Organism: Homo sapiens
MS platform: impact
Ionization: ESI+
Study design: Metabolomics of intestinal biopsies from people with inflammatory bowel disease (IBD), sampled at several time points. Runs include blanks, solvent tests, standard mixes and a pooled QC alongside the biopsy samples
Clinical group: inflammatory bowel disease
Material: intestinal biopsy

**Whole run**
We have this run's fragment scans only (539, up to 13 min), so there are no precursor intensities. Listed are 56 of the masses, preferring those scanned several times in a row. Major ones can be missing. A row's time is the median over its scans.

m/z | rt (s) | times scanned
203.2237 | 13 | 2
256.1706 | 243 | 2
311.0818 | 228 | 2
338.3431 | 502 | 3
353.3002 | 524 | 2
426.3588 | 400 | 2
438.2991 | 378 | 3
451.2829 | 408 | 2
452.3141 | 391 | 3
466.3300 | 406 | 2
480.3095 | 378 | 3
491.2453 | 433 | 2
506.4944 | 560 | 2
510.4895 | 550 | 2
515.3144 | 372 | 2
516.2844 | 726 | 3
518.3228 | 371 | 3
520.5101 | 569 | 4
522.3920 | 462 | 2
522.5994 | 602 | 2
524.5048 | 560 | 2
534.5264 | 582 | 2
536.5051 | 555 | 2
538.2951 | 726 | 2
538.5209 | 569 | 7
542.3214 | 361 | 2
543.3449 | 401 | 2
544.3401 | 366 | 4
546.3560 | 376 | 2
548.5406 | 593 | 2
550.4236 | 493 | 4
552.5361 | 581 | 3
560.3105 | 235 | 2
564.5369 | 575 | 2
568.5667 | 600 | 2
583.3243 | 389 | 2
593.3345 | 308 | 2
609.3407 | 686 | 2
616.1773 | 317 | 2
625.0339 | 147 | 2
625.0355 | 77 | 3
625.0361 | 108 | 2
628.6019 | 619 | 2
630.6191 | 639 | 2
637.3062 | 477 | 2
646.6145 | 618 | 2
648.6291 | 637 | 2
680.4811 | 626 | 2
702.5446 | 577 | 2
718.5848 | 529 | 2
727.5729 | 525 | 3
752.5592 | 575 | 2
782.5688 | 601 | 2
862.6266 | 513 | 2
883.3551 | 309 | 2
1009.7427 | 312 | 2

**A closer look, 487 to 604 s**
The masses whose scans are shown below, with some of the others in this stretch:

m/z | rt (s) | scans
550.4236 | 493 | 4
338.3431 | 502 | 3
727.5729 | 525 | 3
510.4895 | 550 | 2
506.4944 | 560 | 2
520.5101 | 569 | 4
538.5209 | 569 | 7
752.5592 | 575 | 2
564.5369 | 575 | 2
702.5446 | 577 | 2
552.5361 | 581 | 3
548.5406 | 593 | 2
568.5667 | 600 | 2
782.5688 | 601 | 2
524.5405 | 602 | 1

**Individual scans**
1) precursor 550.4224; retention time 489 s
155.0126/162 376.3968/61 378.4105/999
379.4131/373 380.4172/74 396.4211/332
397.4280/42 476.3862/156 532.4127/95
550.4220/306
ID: C29H61NO6P+; most likely C29H60NO6P as [M+H]+. No structure assigned. Likely class: Glycerophospholipids.
Assigned peaks: m/z 550.4220 C29H61NO6P+ precursor | m/z 532.4127 C29H59NO5P+ | m/z 476.3862 C26H55NO4P+ | m/z 396.4211 C26H54NO+ | m/z 378.4105 C26H52N+ | m/z 376.3968 C26H50N+

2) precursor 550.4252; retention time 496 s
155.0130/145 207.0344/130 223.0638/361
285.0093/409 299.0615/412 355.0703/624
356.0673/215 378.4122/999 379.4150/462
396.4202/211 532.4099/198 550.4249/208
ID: Ion formula C29H61NO6P+; adduct and structure open. A better scan would help confirm this.

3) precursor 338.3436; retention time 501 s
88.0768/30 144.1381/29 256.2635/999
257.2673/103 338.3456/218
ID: [M+H]+ of C22H43NO; probably N-cyclohexylhexadecanamide, CCCCCCCCCCCCCCCC(=O)NC1CCCCC1 or a near isomer. Likely class: Fatty Acyls.
Assigned peaks: m/z 338.3456 C22H44NO+ precursor | m/z 256.2635 C16H34NO+

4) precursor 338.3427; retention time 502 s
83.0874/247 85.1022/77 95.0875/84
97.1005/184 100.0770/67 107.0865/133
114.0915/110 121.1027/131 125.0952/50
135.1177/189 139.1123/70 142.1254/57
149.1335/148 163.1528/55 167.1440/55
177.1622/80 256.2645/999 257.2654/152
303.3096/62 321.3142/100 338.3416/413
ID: C22H44NO+; most likely C22H43NO as [M+H]+. No structure assigned. A better scan would help confirm this.
Assigned peaks: m/z 338.3416 C22H44NO+ precursor | m/z 256.2645 C16H34NO+ | m/z 167.1440 C11H19O+ | m/z 149.1335 C11H17+ | m/z 139.1123 C9H15O+ | m/z 135.1177 C10H15+ | m/z 121.1027 C9H13+ | m/z 114.0915 C6H12NO+ | m/z 107.0865 C8H11+ | m/z 100.0770 C5H10NO+ | m/z 85.1022 C6H13+

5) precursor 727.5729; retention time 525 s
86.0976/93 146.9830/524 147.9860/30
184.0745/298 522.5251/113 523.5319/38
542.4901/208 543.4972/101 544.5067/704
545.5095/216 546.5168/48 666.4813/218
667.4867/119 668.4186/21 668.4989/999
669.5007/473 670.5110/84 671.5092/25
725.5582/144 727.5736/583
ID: C39H81N2NaO6P+; most likely C39H81N2O6P as [M+Na]+. No structure assigned.
Assigned peaks: m/z 727.5736 C39H81N2NaO6P+ precursor | m/z 668.4989 C36H72NNaO6P+ | m/z 544.5067 C34H67NNaO2+ | m/z 522.5251 C34H68NO2+ | m/z 146.9830 C2H5NaO4P+ | m/z 86.0976 C5H12N+

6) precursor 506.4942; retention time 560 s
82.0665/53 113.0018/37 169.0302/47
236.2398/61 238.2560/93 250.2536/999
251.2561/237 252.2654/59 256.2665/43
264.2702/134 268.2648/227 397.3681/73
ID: C33H64NO2+; most likely C33H65NO3 as [M+H-H2O]+. No structure assigned. Likely class: Sphingolipids. A better scan would help confirm this.
Assigned peaks: m/z 268.2648 C17H34NO+ | m/z 264.2702 C18H34N+ | m/z 250.2536 C17H32N+ | m/z 82.0665 C5H8N+

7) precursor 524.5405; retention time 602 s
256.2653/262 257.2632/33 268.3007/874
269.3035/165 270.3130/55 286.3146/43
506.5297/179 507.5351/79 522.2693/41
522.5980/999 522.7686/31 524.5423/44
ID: C34H70NO2+; most likely C34H69NO2 as [M+H]+. No structure assigned.
Assigned peaks: m/z 524.5423 C34H70NO2+ precursor | m/z 506.5297 C34H68NO+ | m/z 268.3007 C18H38N+ | m/z 256.2653 C16H34NO+

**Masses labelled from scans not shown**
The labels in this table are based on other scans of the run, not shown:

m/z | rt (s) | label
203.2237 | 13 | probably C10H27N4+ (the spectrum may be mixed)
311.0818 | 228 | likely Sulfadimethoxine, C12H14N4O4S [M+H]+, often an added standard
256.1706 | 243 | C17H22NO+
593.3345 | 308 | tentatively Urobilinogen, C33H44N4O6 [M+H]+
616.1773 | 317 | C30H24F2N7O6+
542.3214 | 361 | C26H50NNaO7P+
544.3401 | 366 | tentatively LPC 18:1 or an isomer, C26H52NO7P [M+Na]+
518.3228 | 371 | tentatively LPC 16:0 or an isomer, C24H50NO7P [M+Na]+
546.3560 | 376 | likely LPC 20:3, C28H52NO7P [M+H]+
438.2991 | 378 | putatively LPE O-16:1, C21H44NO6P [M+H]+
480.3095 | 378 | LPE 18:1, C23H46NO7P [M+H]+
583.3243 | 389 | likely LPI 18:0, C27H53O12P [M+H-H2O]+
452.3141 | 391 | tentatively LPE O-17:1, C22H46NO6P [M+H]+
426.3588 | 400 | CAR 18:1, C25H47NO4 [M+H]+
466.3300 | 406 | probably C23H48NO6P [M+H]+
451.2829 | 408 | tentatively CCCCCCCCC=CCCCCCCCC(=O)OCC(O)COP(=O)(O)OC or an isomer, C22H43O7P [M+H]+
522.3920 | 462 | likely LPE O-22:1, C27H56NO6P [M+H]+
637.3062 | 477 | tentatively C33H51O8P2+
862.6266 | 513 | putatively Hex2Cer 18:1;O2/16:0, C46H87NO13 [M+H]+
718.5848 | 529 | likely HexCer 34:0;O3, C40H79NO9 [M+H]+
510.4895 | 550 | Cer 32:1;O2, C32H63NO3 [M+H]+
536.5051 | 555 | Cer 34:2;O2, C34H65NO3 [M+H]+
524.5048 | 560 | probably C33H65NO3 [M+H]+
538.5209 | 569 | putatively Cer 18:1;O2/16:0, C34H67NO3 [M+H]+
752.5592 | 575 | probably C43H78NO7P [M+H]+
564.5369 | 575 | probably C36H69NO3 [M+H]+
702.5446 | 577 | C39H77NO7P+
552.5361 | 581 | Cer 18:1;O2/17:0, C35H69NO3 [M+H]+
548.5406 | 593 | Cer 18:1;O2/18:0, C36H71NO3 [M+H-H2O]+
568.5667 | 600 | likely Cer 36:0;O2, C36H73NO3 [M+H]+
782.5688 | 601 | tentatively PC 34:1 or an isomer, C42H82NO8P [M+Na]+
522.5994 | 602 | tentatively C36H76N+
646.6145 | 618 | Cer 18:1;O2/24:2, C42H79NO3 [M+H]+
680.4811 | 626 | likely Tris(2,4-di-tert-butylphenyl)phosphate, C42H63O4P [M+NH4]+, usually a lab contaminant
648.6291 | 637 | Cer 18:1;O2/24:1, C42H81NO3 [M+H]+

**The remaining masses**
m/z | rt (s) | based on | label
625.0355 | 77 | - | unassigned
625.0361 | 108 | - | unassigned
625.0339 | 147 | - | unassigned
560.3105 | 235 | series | likely an ethoxylated polymer, in a series with steps of C2H4O
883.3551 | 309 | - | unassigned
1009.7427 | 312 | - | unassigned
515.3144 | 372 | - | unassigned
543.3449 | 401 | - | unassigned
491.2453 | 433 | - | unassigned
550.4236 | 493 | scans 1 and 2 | probably C29H60NO6P [M+H]+
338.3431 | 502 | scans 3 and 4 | likely N-cyclohexylhexadecanamide or an isomer, C22H43NO [M+H]+, usually a lab contaminant
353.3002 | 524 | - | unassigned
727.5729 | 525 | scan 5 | probably C39H81N2O6P [M+Na]+
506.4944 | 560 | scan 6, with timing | probably [M+H-H2O]+ of the molecule that gives 524.5048 (C33H65NO3)
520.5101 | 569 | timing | probably [M+H-H2O]+ of the molecule that gives 538.5209 (putatively Cer 18:1;O2/16:0)
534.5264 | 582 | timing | probably [M+H-H2O]+ of the molecule that gives 552.5361 (Cer 18:1;O2/17:0)
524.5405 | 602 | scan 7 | probably C34H69NO2 [M+H]+
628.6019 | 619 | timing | probably [M+H-H2O]+ of the molecule that gives 646.6145 (Cer 18:1;O2/24:2)
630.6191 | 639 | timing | probably [M+H-H2O]+ of the molecule that gives 648.6291 (Cer 18:1;O2/24:1)
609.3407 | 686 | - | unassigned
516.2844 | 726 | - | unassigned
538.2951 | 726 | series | likely an ethoxylated polymer, in a series with steps of C2H4O

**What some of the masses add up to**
- At 560 s, 2 masses probably come from one molecule, C33H65NO3: 524.5048 [M+H]+ and 506.4944 [M+H-H2O]+.
- At 569 s, 2 masses probably come from one molecule, putatively Cer 18:1;O2/16:0 (C34H67NO3): 538.5209 [M+H]+ and 520.5101 [M+H-H2O]+.
- At 581 s, 2 masses probably come from one molecule, Cer 18:1;O2/17:0 (C35H69NO3): 552.5361 [M+H]+ and 534.5264 [M+H-H2O]+.
- At 618 s, 2 masses probably come from one molecule, Cer 18:1;O2/24:2 (C42H79NO3): 646.6145 [M+H]+ and 628.6019 [M+H-H2O]+.
- At 637 s, 2 masses probably come from one molecule, Cer 18:1;O2/24:1 (C42H81NO3): 648.6291 [M+H]+ and 630.6191 [M+H-H2O]+.